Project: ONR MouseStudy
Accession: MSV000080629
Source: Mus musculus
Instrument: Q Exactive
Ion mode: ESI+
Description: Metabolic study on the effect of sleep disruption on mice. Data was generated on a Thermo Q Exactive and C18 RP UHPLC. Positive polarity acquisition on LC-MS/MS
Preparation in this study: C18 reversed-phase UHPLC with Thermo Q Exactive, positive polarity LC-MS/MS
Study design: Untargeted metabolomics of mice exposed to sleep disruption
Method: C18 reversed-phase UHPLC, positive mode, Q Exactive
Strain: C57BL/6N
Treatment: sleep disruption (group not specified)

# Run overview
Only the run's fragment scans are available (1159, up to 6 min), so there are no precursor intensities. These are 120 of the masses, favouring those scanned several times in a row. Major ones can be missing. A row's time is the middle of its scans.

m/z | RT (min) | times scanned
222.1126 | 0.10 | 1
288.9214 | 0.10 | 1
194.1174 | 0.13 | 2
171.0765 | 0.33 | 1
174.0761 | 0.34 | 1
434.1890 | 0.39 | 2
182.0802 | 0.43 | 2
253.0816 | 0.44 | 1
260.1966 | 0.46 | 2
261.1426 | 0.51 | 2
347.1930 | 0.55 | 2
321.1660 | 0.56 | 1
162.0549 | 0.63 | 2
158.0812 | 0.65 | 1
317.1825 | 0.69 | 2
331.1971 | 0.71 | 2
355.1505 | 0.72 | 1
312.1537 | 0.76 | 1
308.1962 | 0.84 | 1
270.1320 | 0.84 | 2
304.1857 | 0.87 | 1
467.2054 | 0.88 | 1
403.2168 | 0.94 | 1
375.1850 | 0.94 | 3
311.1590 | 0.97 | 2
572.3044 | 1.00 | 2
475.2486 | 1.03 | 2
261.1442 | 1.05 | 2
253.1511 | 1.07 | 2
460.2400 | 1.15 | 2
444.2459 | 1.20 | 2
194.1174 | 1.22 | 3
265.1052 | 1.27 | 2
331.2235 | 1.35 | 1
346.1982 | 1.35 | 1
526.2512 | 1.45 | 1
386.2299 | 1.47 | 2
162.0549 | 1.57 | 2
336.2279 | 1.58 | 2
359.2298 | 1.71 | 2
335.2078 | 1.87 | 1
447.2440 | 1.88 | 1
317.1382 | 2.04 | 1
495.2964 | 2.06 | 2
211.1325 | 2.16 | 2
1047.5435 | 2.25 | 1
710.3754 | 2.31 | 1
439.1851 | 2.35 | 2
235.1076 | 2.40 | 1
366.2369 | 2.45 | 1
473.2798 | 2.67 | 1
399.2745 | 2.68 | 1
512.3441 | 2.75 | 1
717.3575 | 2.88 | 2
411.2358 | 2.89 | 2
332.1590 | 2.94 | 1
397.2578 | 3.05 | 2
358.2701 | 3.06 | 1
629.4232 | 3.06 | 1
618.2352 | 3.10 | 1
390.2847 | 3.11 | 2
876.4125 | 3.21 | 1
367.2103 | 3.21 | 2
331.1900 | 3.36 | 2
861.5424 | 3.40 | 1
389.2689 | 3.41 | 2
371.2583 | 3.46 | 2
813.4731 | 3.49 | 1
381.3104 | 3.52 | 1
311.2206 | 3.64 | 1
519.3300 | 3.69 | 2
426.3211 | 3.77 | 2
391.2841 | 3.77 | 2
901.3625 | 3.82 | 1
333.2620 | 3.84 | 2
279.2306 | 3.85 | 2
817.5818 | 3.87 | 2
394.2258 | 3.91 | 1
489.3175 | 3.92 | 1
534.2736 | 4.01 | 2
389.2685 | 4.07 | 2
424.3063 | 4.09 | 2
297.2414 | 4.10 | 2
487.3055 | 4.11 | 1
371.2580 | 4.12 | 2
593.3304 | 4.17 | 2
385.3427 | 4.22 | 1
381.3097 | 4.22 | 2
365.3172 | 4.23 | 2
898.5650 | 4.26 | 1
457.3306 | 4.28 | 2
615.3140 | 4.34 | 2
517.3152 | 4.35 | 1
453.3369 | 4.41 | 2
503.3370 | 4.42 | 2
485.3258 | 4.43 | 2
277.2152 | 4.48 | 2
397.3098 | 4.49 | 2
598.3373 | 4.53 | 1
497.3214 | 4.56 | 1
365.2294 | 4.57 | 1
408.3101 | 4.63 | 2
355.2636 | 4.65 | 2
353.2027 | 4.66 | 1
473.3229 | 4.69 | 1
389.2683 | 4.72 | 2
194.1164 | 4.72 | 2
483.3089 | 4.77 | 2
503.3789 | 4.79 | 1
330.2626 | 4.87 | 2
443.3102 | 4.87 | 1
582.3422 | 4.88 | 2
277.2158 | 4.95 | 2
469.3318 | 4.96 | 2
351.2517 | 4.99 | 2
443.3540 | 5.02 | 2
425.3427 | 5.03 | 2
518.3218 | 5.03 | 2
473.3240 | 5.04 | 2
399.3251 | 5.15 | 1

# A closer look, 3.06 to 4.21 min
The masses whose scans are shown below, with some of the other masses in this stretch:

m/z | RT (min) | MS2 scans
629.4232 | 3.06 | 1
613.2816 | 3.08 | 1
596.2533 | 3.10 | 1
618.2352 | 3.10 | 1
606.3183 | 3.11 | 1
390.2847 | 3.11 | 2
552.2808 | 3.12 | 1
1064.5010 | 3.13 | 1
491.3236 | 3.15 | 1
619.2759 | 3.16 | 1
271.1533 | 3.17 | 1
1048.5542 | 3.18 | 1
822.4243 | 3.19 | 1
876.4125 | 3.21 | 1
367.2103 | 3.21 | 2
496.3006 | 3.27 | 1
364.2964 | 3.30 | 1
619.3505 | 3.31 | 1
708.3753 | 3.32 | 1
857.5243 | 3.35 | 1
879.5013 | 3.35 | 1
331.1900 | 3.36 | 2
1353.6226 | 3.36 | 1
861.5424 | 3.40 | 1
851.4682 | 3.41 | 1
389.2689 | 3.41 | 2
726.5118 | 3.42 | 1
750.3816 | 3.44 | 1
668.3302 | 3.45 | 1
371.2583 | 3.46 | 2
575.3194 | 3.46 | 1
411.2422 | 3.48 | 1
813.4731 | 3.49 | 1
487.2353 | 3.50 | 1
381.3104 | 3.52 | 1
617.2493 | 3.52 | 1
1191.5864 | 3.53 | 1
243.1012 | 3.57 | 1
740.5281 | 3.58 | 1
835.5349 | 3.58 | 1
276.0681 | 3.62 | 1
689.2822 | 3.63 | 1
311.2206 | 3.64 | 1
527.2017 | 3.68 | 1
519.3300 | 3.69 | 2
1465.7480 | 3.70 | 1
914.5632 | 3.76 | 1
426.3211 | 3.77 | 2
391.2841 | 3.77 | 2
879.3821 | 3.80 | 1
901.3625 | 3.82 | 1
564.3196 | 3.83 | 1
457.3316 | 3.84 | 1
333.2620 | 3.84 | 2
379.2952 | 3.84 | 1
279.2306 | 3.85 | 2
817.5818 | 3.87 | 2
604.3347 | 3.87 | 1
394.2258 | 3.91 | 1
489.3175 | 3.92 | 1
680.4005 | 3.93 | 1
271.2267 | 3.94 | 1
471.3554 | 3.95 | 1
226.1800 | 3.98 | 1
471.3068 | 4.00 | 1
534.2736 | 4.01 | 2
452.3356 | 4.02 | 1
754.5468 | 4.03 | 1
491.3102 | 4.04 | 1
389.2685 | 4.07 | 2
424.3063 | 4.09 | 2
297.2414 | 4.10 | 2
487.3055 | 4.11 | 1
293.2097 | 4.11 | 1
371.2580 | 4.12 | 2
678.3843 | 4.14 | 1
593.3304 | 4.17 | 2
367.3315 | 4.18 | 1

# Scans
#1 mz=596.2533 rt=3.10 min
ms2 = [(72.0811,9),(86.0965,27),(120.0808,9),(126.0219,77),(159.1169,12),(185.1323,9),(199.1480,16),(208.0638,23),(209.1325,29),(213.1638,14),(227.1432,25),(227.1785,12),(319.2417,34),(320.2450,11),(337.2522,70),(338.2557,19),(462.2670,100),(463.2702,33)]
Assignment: [M+H]+ of C26H45NO10S2; a weak lead is 3-Sulfocholyltaurine, CC(CCC(=O)NCCS(=O)(=O)O)C1CCC2C3C(O)CC4CC(OS(=O)(=O)O)CCC4(C)C3CC(O)C12C or something close to it. Confidence 0.52.
Chance of each structure for C26H45NO10S2 [M+H]+: 3-Sulfocholyltaurine, CC(CCC(=O)NCCS(=O)(=O)O)C1CCC2C3C(O)CC4CC(OS(=O)(=O)O)CCC4(C)C3CC(O)C12C 0.40 | CC(CCC(=O)NCCS(=O)(=O)O)C1CCC2C3C(OS(=O)(=O)O)CC4CC(O)CCC4(C)C3CC(O)C12C 0.13 | CC(CCC(=O)NCCS(=O)(=O)O)C1CCC2C3C(OS(=O)(=O)O)C(O)C4CC(O)CCC4(C)C3CCC12C 0.06 | something else 0.41
Peaks: m/z 72.0811 C4H10N+ | m/z 86.0965 C5H12N+ | m/z 120.0808 C8H10N+ | m/z 126.0219 C2H8NO3S+ | m/z 159.1169 C12H15+ | m/z 185.1323 C14H17+ | m/z 199.1480 C15H19+ | m/z 208.0638 C7H14NO4S+ | m/z 209.1325 C16H17+ | m/z 213.1638 C16H21+ | m/z 227.1432 C16H19O+ | m/z 227.1785 C17H23+ | m/z 319.2417 C24H31+ | m/z 337.2522 C24H33O+

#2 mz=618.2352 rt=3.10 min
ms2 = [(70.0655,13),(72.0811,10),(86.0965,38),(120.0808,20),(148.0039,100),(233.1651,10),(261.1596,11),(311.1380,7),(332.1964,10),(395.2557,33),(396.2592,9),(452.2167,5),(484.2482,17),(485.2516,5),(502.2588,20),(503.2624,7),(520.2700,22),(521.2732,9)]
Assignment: Comes out with scan 1, and together they fit one molecule, C26H45NO10S2, as [M+H]+ there and [M+Na]+ here. The ion is then C26H45NNaO10S2+.
Chance of each structure for C26H45NO10S2 [M+Na]+: CC(CCC(=O)NCCS(=O)(=O)O)C1CCC2C3C(OS(=O)(=O)O)CC4CC(O)CCC4(C)C3CC(O)C12C 0.10 | 3-Sulfocholyltaurine, CC(CCC(=O)NCCS(=O)(=O)O)C1CCC2C3C(O)CC4CC(OS(=O)(=O)O)CCC4(C)C3CC(O)C12C 0.09 | CC(CCC(=O)NCCS(=O)(=O)O)C1CCC2C3C(OS(=O)(=O)O)C(O)C4CC(O)CCC4(C)C3CCC12C 0.06 | something else 0.75
Peaks: m/z 70.0655 C4H8N+ | m/z 72.0811 C4H10N+ | m/z 86.0965 C5H12N+ | m/z 120.0808 C8H10N+ | m/z 520.2700 C26H43NNaO6S+ (H2O4S lost)

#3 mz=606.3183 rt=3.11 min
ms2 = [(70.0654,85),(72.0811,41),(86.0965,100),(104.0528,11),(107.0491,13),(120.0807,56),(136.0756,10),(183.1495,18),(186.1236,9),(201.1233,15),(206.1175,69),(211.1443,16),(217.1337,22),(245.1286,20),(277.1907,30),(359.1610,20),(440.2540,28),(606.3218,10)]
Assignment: Ion formula probably C34H44N3O7+. This ion alone may not settle the call. Confidence 0.61.
Peaks: m/z 70.0654 C4H8N+ | m/z 72.0811 C4H10N+ | m/z 86.0965 C5H12N+ | m/z 107.0491 C7H7O+ | m/z 120.0807 C8H10N+ | m/z 136.0756 C8H10NO+ | m/z 183.1495 C10H19N2O+ | m/z 186.1236 C8H16N3O2+ | m/z 201.1233 C9H17N2O3+ | m/z 206.1175 C12H16NO2+ | m/z 211.1443 C11H19N2O2+ | m/z 217.1337 C13H17N2O+ | m/z 245.1286 C14H17N2O2+ | m/z 277.1907 C16H25N2O2+ | m/z 359.1610 C19H23N2O5+ | m/z 440.2540 C25H34N3O4+ (C9H10O3 lost) | m/z 606.3218 C34H44N3O7+ (precursor)

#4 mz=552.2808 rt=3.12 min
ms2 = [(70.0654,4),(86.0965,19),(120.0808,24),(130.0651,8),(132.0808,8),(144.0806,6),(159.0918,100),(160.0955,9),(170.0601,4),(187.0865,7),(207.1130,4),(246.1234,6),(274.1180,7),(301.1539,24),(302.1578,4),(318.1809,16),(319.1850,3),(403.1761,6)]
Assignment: Likely formula C29H37N5O6 ([M+H]+, ion C29H38N5O6+). Confidence 0.99.
Peaks: m/z 86.0965 C5H12N+ | m/z 120.0808 C8H10N+ | m/z 130.0651 C9H8N+ | m/z 132.0808 C9H10N+ | m/z 144.0806 C10H10N+ | m/z 159.0918 C10H11N2+ | m/z 170.0601 C11H8NO+ | m/z 187.0865 C11H11N2O+ | m/z 207.1130 C11H15N2O2+ | m/z 246.1234 C13H16N3O2+ | m/z 274.1180 C14H16N3O3+ | m/z 301.1539 C17H21N2O3+ | m/z 318.1809 C17H24N3O3+ | m/z 403.1761 C23H23N4O3+ (C6H15NO3 lost)

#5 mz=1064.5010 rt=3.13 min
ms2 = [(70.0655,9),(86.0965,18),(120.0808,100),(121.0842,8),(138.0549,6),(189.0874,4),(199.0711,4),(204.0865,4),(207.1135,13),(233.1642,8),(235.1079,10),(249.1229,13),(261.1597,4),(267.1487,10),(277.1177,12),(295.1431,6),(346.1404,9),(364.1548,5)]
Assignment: Low-mass fragments fit 120.0808 C8H10N+, 86.0965 C5H12N+, 70.0655 C4H8N+. No formula scored well. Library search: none.

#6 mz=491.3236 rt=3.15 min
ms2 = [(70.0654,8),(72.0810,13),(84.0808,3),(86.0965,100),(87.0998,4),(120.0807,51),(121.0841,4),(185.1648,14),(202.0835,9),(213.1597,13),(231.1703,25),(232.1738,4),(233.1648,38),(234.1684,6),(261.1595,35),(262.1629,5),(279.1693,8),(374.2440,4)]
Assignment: Likely formula C26H42N4O5 ([M+H]+, ion C26H43N4O5+). Confidence 0.98.
Peaks: m/z 70.0654 C4H8N+ | m/z 72.0810 C4H10N+ | m/z 86.0965 C5H12N+ | m/z 120.0807 C8H10N+ | m/z 185.1648 C10H21N2O+ | m/z 213.1597 C11H21N2O2+ | m/z 231.1703 C11H23N2O3+ | m/z 233.1648 C14H21N2O+ | m/z 261.1595 C15H21N2O2+ | m/z 279.1693 C15H23N2O3+

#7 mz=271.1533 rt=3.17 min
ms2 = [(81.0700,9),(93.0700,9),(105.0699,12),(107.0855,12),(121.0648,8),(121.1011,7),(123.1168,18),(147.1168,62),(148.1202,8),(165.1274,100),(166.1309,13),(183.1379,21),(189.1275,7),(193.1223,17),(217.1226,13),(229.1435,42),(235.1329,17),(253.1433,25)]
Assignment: Composition C14H23O5+; not identified further. Confidence 1.00.
Peaks: m/z 81.0700 C6H9+ (C8H14O5 lost) | m/z 93.0700 C7H9+ (C7H14O5 lost) | m/z 105.0699 C8H9+ (C6H14O5 lost) | m/z 107.0855 C8H11+ (C6H12O5 lost) | m/z 121.0648 C8H9O+ (C6H14O4 lost) | m/z 121.1011 C9H13+ (C5H10O5 lost) | m/z 123.1168 C9H15+ (C5H8O5 lost) | m/z 147.1168 C11H15+ (C3H8O5 lost) | m/z 165.1274 C11H17O+ (C3H6O4 lost) | m/z 183.1379 C11H19O2+ (C3H4O3 lost) | m/z 189.1275 C13H17O+ | m/z 193.1223 C12H17O2+ (C2H6O3 lost) | m/z 217.1226 C14H17O2+ (3 H2O lost) | m/z 229.1435 C12H21O4+ (C2H2O lost) | m/z 235.1329 C14H19O3+ (2 H2O lost) | m/z 253.1433 C14H21O4+ (H2O lost)

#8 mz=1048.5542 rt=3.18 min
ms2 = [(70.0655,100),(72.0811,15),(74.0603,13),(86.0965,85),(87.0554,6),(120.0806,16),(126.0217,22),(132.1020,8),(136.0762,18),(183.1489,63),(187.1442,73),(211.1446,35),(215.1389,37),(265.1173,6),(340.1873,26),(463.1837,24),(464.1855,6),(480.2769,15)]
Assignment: Low-mass fragments fit 136.0762 C8H10NO+, 132.1020 C6H14NO2+, 120.0806 C8H10N+, 87.0554 C3H7N2O+, 86.0965 C5H12N+, 74.0603 C3H8NO+, 72.0811 C4H10N+, 70.0655 C4H8N+. No formula scored well. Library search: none.

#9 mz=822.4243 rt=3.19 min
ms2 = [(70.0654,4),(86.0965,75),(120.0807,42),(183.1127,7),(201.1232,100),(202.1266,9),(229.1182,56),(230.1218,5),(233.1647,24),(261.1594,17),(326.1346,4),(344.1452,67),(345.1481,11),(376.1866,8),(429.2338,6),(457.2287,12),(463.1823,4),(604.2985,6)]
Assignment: Likely formula C38H59N7O13 ([M+H]+, ion C38H60N7O13+). Confidence 0.94.
Peaks: m/z 70.0654 C4H8N+ | m/z 86.0965 C5H12N+ | m/z 120.0807 C8H10N+ | m/z 183.1127 C9H15N2O2+ | m/z 201.1232 C9H17N2O3+ | m/z 229.1182 C10H17N2O4+ | m/z 233.1647 C14H21N2O+ | m/z 261.1594 C15H21N2O2+

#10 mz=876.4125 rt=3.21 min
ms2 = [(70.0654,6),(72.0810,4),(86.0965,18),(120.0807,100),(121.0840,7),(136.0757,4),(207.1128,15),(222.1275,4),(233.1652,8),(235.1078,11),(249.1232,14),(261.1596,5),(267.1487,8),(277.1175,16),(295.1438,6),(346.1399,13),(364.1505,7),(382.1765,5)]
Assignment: Composition C44H58N7O12+; not identified further. Confidence 0.96.
Peaks: m/z 70.0654 C4H8N+ | m/z 86.0965 C5H12N+ | m/z 120.0807 C8H10N+ | m/z 136.0757 C8H10NO+ | m/z 207.1128 C11H15N2O2+ | m/z 233.1652 C14H21N2O+ | m/z 235.1078 C12H15N2O3+ | m/z 249.1232 C13H17N2O3+ | m/z 261.1596 C15H21N2O2+ | m/z 267.1487 C17H19N2O+ | m/z 277.1175 C14H17N2O4+ | m/z 295.1438 C18H19N2O2+

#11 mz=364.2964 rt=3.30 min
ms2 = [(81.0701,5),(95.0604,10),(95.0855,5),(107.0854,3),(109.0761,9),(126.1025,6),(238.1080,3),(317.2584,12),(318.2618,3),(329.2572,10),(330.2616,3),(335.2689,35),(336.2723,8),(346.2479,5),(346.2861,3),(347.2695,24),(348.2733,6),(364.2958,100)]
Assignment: Composition C21H38N3O2+; not identified further. Confidence 0.99.
Peaks: m/z 81.0701 C6H9+ | m/z 95.0604 C5H7N2+ | m/z 95.0855 C7H11+ | m/z 107.0854 C8H11+ | m/z 109.0761 C6H9N2+ | m/z 126.1025 C6H12N3+ | m/z 317.2584 C20H33N2O+ (CH5NO lost) | m/z 329.2572 C21H33N2O+ (H2O + NH3 lost) | m/z 335.2689 C20H35N2O2+ (CH3N lost) | m/z 346.2861 C21H36N3O+ (H2O lost) | m/z 347.2695 C21H35N2O2+ (NH3 lost) | m/z 364.2958 C21H38N3O2+ (precursor)

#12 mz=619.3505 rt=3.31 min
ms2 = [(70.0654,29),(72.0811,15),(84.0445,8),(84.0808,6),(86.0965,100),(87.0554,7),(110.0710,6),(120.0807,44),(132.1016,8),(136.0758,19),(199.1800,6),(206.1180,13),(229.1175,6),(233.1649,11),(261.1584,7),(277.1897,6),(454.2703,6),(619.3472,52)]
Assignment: Low-mass fragments fit 136.0758 C8H10NO+, 120.0807 C8H10N+, 110.0710 C5H8N3+, 87.0554 C3H7N2O+, 86.0965 C5H12N+, 84.0808 C5H10N+, 84.0445 C4H6NO+, 72.0811 C4H10N+, 70.0654 C4H8N+. No formula scored well. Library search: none.

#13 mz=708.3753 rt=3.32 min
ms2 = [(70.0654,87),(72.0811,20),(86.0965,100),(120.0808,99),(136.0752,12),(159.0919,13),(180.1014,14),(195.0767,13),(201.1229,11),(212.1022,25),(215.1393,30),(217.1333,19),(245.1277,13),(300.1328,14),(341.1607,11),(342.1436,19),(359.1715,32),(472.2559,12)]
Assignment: Ion formula probably C41H50N5O6+. Confidence 0.55.
Peaks: m/z 70.0654 C4H8N+ | m/z 72.0811 C4H10N+ | m/z 86.0965 C5H12N+ | m/z 120.0808 C8H10N+ | m/z 136.0752 C8H10NO+ | m/z 159.0919 C10H11N2+ | m/z 180.1014 C10H14NO2+ | m/z 195.0767 C9H11N2O3+ | m/z 201.1229 C9H17N2O3+ | m/z 212.1022 C9H14N3O3+ | m/z 215.1393 C10H19N2O3+ | m/z 217.1333 C13H17N2O+ | m/z 245.1277 C14H17N2O2+ | m/z 300.1328 C16H18N3O3+ | m/z 341.1607 C18H21N4O3+ | m/z 342.1436 C18H20N3O4+ | m/z 359.1715 C18H23N4O4+ | m/z 472.2559 C24H34N5O5+

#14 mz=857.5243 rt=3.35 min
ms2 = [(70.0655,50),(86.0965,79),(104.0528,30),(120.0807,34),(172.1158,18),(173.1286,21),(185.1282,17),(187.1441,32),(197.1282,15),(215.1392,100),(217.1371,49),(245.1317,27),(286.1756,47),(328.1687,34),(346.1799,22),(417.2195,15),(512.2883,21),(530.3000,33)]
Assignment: Low-mass fragments fit 120.0807 C8H10N+, 86.0965 C5H12N+, 70.0655 C4H8N+. No formula scored well. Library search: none.

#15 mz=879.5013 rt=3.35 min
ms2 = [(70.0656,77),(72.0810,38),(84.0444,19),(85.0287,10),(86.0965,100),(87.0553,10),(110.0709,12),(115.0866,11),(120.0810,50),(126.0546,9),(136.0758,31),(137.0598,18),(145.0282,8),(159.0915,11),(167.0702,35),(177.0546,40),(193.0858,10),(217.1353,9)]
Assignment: Low-mass fragments fit 159.0915 C10H11N2+, 136.0758 C8H10NO+, 120.0810 C8H10N+, 115.0866 C5H11N2O+, 110.0709 C5H8N3+, 87.0553 C3H7N2O+, 86.0965 C5H12N+, 85.0287 C4H5O2+, 84.0444 C4H6NO+, 72.0810 C4H10N+, 70.0656 C4H8N+. No formula scored well. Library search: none.

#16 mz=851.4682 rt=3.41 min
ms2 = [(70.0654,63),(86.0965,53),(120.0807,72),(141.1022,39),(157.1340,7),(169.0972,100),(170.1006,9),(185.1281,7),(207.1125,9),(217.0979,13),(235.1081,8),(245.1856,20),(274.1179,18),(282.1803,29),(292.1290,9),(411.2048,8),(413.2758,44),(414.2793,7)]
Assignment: Composition C43H63N8O10+; not identified further. Confidence 0.90.
Peaks: m/z 70.0654 C4H8N+ | m/z 86.0965 C5H12N+ | m/z 120.0807 C8H10N+ | m/z 141.1022 C7H13N2O+ | m/z 157.1340 C8H17N2O+ | m/z 169.0972 C8H13N2O2+ | m/z 185.1281 C9H17N2O2+ | m/z 207.1125 C11H15N2O2+ | m/z 217.0979 C12H13N2O2+ | m/z 235.1081 C12H15N2O3+ | m/z 245.1856 C12H25N2O3+ | m/z 274.1179 C14H16N3O3+ | m/z 282.1803 C14H24N3O3+

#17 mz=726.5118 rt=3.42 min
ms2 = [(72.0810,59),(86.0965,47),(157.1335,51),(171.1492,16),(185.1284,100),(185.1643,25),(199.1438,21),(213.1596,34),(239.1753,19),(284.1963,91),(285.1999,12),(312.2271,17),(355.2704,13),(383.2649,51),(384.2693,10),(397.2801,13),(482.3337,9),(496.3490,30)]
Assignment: Likely formula C36H67N7O8 ([M+H]+, ion C36H68N7O8+). Confidence 0.98.
Peaks: m/z 72.0810 C4H10N+ | m/z 86.0965 C5H12N+ | m/z 157.1335 C8H17N2O+ | m/z 171.1492 C9H19N2O+ | m/z 185.1284 C9H17N2O2+ | m/z 185.1643 C10H21N2O+ | m/z 199.1438 C10H19N2O2+ | m/z 213.1596 C11H21N2O2+ | m/z 239.1753 C13H23N2O2+ | m/z 284.1963 C14H26N3O3+ | m/z 312.2271 C16H30N3O3+ | m/z 355.2704 C18H35N4O3+ | m/z 482.3337 C24H44N5O5+ | m/z 496.3490 C25H46N5O5+

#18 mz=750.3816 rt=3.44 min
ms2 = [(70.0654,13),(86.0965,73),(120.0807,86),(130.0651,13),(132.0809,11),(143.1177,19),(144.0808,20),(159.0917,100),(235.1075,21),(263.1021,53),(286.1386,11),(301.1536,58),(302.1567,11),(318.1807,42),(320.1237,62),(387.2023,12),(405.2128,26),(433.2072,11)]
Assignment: Likely formula C38H51N7O9 ([M+H]+, ion C38H52N7O9+). Confidence 0.96.
Peaks: m/z 70.0654 C4H8N+ | m/z 86.0965 C5H12N+ | m/z 120.0807 C8H10N+ | m/z 130.0651 C9H8N+ | m/z 132.0809 C9H10N+ | m/z 143.1177 C7H15N2O+ | m/z 144.0808 C10H10N+ | m/z 159.0917 C10H11N2+ | m/z 235.1075 C12H15N2O3+ | m/z 263.1021 C13H15N2O4+ | m/z 286.1386 C12H20N3O5+ | m/z 301.1536 C17H21N2O3+ | m/z 318.1807 C17H24N3O3+ | m/z 433.2072 C21H29N4O6+

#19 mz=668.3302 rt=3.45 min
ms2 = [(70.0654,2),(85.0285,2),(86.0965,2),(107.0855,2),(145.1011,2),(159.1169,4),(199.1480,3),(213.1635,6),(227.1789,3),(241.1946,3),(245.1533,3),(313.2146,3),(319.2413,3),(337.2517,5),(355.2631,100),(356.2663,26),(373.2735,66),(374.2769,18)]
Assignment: Likely formula C30H50O13S ([M+NH4]+, ion C30H54NO13S+). Confidence 0.96. Likely class: Steroids and steroid derivatives.
Peaks: m/z 213.1635 C16H21+ | m/z 337.2517 C24H33O+ | m/z 355.2631 C24H35O2+ | m/z 373.2735 C24H37O3+

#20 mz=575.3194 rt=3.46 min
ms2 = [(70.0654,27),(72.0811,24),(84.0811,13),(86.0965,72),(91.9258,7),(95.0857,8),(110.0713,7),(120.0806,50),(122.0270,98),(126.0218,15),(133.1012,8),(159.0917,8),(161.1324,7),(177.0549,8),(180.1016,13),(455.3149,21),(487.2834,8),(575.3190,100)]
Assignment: Ion formula probably C33H43N4O5+. This ion alone may not settle the call. Confidence 0.51.
Peaks: m/z 70.0654 C4H8N+ | m/z 72.0811 C4H10N+ | m/z 84.0811 C5H10N+ | m/z 86.0965 C5H12N+ | m/z 95.0857 C7H11+ | m/z 110.0713 C5H8N3+ | m/z 120.0806 C8H10N+ | m/z 133.1012 C10H13+ | m/z 159.0917 C10H11N2+ | m/z 161.1324 C12H17+ | m/z 177.0549 C10H9O3+ | m/z 180.1016 C10H14NO2+ | m/z 575.3190 C33H43N4O5+ (precursor)

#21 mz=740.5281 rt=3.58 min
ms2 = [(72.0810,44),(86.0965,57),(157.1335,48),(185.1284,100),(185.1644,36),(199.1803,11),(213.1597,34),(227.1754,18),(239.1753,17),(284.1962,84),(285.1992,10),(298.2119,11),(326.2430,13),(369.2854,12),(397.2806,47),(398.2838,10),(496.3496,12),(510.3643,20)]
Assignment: Likely formula C37H69N7O8 ([M+H]+, ion C37H70N7O8+). Confidence 0.99.
Peaks: m/z 72.0810 C4H10N+ | m/z 86.0965 C5H12N+ | m/z 157.1335 C8H17N2O+ | m/z 185.1284 C9H17N2O2+ | m/z 185.1644 C10H21N2O+ | m/z 199.1803 C11H23N2O+ | m/z 213.1597 C11H21N2O2+ | m/z 227.1754 C12H23N2O2+ | m/z 239.1753 C13H23N2O2+ | m/z 284.1962 C14H26N3O3+ | m/z 298.2119 C15H28N3O3+ | m/z 326.2430 C17H32N3O3+ | m/z 369.2854 C19H37N4O3+ | m/z 496.3496 C25H46N5O5+ | m/z 510.3643 C26H48N5O5+

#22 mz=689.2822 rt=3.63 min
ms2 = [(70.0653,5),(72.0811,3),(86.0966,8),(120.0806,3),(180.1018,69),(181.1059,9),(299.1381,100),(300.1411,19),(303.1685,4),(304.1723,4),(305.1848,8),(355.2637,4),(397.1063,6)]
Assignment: Low-mass fragments fit 86.0966 C5H12N+. Tentative formulas, best first: C39H42N2NaO8+, score 0.17. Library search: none.

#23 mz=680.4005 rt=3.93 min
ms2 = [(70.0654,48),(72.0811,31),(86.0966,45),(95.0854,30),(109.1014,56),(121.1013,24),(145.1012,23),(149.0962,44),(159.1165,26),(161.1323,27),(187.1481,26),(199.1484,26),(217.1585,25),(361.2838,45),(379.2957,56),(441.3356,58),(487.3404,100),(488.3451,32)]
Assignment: Composition C36H58NO11+; not identified further. Confidence 0.98.
Peaks: m/z 95.0854 C7H11+ | m/z 109.1014 C8H13+ | m/z 121.1013 C9H13+ | m/z 145.1012 C11H13+ | m/z 149.0962 C10H13O+ | m/z 159.1165 C12H15+ | m/z 161.1323 C12H17+ | m/z 187.1481 C14H19+ | m/z 199.1484 C15H19+ | m/z 217.1585 C15H21O+ | m/z 441.3356 C29H45O3+ | m/z 487.3404 C30H47O5+ (C6H11NO6 lost)

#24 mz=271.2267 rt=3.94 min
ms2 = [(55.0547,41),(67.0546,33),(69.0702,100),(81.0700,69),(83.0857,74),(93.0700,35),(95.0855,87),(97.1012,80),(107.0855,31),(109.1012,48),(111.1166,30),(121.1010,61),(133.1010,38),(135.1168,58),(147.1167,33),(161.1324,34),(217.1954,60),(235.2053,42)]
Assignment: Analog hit: Nephrosteranic acid | CCCCCCCCCCCC1OC(=O)C(C)C1C(=O)O | [M+H]+ | delta -27.9949 | -CO. So [M+H]+ of C16H30O3. The link is tentative.
Peaks: m/z 55.0547 C4H7+ | m/z 67.0546 C5H7+ | m/z 69.0702 C5H9+ | m/z 81.0700 C6H9+ (C10H22O3 lost) | m/z 83.0857 C6H11+ (C10H20O3 lost) | m/z 93.0700 C7H9+ | m/z 95.0855 C7H11+ (C9H20O3 lost) | m/z 97.1012 C7H13+ (C9H18O3 lost) | m/z 107.0855 C8H11+ | m/z 109.1012 C8H13+ (C8H18O3 lost) | m/z 121.1010 C9H13+ | m/z 133.1010 C10H13+ | m/z 135.1168 C10H15+ | m/z 147.1167 C11H15+ | m/z 217.1954 C16H25+ (3 H2O lost) | m/z 235.2053 C16H27O+ (2 H2O lost)

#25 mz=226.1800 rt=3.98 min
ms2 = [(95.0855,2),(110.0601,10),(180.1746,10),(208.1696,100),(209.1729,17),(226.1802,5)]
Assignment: Likely formula C13H23NO2 ([M+H]+, ion C13H24NO2+). Confidence 0.81.
Peaks: m/z 110.0601 C6H8NO+ (C7H16O lost) | m/z 180.1746 C12H22N+ (CH2O2 lost) | m/z 208.1696 C13H22NO+ (H2O lost) | m/z 226.1802 C13H24NO2+ (precursor)

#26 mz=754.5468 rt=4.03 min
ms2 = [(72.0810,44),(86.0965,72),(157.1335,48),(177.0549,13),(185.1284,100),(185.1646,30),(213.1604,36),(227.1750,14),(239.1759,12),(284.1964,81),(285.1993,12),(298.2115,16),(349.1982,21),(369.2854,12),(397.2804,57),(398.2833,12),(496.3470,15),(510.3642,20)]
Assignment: Likely formula C38H71N7O8 ([M+H]+, ion C38H72N7O8+). Confidence 0.96.
Peaks: m/z 72.0810 C4H10N+ | m/z 86.0965 C5H12N+ | m/z 157.1335 C8H17N2O+ | m/z 177.0549 C10H9O3+ | m/z 185.1284 C9H17N2O2+ | m/z 185.1646 C10H21N2O+ | m/z 213.1604 C11H21N2O2+ | m/z 227.1750 C12H23N2O2+ | m/z 239.1759 C13H23N2O2+ | m/z 284.1964 C14H26N3O3+ | m/z 298.2115 C15H28N3O3+ | m/z 369.2854 C19H37N4O3+ | m/z 510.3642 C26H48N5O5+

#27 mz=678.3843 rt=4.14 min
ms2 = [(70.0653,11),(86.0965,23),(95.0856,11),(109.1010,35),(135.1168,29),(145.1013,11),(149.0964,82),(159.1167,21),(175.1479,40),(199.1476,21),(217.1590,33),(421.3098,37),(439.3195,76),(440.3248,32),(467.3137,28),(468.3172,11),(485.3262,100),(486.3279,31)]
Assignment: Composition C36H56NO11+; not identified further. Confidence 0.99.
Peaks: m/z 95.0856 C7H11+ | m/z 109.1010 C8H13+ | m/z 135.1168 C10H15+ | m/z 145.1013 C11H13+ | m/z 149.0964 C10H13O+ | m/z 159.1167 C12H15+ | m/z 175.1479 C13H19+ | m/z 199.1476 C15H19+ | m/z 217.1590 C15H21O+ | m/z 421.3098 C29H41O2+ | m/z 439.3195 C29H43O3+ | m/z 467.3137 C30H43O4+ | m/z 485.3262 C30H45O5+ (C6H11NO6 lost)

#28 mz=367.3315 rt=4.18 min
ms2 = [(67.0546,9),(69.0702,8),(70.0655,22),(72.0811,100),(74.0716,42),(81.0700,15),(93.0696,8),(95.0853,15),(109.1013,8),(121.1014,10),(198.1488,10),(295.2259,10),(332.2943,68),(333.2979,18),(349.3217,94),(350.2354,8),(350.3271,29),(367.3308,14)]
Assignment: Composition C22H43N2O2+; not identified further. Confidence 0.99.
Peaks: m/z 67.0546 C5H7+ | m/z 69.0702 C5H9+ | m/z 70.0655 C4H8N+ | m/z 72.0811 C4H10N+ | m/z 81.0700 C6H9+ | m/z 93.0696 C7H9+ | m/z 95.0853 C7H11+ | m/z 109.1013 C8H13+ | m/z 121.1014 C9H13+ | m/z 198.1488 C11H20NO2+ (C11H23N lost) | m/z 332.2943 C22H38NO+ (H2O + NH3 lost) | m/z 349.3217 C22H41N2O+ (H2O lost) | m/z 367.3308 C22H43N2O2+ (precursor)

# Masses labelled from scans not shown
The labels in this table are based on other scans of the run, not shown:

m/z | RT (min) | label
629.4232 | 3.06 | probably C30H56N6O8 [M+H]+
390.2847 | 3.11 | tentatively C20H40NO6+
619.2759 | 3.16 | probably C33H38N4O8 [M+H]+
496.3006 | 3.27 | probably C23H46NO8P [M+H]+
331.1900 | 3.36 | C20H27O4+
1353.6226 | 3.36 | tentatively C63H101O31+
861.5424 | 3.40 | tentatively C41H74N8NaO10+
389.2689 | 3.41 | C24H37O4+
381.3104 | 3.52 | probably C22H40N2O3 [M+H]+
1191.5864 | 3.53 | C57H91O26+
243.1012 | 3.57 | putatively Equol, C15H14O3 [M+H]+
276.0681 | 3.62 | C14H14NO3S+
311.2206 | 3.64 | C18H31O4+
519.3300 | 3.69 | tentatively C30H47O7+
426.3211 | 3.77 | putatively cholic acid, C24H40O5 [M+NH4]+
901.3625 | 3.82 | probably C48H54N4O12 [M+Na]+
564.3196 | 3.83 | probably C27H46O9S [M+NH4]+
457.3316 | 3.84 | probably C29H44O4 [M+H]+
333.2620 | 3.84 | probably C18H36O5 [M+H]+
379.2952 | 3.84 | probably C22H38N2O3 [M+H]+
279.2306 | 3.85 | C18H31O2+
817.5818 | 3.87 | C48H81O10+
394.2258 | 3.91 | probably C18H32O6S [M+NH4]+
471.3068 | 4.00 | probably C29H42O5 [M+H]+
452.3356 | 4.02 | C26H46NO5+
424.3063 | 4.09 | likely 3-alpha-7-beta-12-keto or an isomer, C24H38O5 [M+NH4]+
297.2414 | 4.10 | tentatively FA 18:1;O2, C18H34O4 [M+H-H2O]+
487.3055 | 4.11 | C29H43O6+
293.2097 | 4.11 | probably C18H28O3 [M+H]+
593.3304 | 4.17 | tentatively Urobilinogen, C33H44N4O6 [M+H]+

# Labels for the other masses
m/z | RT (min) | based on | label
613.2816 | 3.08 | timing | probably [M+NH4]+ of the molecule that gives 596.2533 (tentatively 3-Sulfocholyltaurine or an isomer)
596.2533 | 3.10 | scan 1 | tentatively 3-Sulfocholyltaurine or an isomer, C26H45NO10S2 [M+H]+
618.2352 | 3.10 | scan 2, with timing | probably [M+Na]+ of the molecule that gives 596.2533 (tentatively 3-Sulfocholyltaurine or an isomer)
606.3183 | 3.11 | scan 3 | tentatively C34H44N3O7+
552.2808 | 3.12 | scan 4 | probably C29H37N5O6 [M+H]+
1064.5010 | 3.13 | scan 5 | no label
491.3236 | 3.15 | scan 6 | probably C26H42N4O5 [M+H]+
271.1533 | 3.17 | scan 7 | C14H23O5+
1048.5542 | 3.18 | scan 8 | no label
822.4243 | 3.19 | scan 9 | probably C38H59N7O13 [M+H]+
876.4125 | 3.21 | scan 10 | C44H58N7O12+
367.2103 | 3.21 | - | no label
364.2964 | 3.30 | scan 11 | C21H38N3O2+
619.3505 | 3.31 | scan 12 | no label
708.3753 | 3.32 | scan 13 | tentatively C41H50N5O6+
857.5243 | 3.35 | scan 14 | no label
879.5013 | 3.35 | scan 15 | no label
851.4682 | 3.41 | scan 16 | C43H63N8O10+
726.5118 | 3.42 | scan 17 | probably C36H67N7O8 [M+H]+
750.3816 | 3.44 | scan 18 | probably C38H51N7O9 [M+H]+
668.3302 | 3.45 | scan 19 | probably C30H50O13S [M+NH4]+
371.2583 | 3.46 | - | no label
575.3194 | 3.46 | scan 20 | tentatively C33H43N4O5+
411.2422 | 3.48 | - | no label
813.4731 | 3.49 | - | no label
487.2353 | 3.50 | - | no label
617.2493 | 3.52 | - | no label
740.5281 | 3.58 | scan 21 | probably C37H69N7O8 [M+H]+
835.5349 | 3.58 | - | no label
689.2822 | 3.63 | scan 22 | no label
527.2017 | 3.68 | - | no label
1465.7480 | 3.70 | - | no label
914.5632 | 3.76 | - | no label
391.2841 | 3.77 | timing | probably [M+H-H2O]+ of the molecule that gives 426.3211 (putatively cholic acid)
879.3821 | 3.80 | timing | probably [M+H]+ of the molecule that gives 901.3625 (C48H54N4O12)
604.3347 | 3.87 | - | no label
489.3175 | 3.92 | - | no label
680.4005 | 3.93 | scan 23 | C36H58NO11+
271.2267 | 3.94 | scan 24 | probably C16H30O3 [M+H]+
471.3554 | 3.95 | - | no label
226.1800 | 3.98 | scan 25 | probably C13H23NO2 [M+H]+
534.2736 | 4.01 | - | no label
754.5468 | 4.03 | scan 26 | probably C38H71N7O8 [M+H]+
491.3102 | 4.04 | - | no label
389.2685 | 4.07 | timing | probably [M+H-H2O]+ of the molecule that gives 424.3063 (likely 3-alpha-7-beta-12-keto or an isomer)
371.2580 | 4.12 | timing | probably [M+H-2H2O]+ of the molecule that gives 424.3063 (likely 3-alpha-7-beta-12-keto or an isomer)
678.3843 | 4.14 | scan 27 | C36H56NO11+
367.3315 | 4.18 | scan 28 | C22H43N2O2+

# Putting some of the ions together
- At 3.10 min, 3 masses probably come from one molecule, tentatively 3-Sulfocholyltaurine or an isomer (C26H45NO10S2): 596.2533 [M+H]+, 618.2352 [M+Na]+ and 613.2816 [M+NH4]+.
- At 3.77 min, 2 masses probably come from one molecule, putatively cholic acid (C24H40O5): 426.3211 [M+NH4]+ and 391.2841 [M+H-H2O]+.
- At 3.82 min, 2 masses probably come from one molecule, C48H54N4O12: 901.3625 [M+Na]+ and 879.3821 [M+H]+.
- At 4.09 min, 3 masses probably come from one molecule, likely 3-alpha-7-beta-12-keto or an isomer (C24H38O5): 424.3063 [M+NH4]+, 389.2685 [M+H-H2O]+ and 371.2580 [M+H-2H2O]+.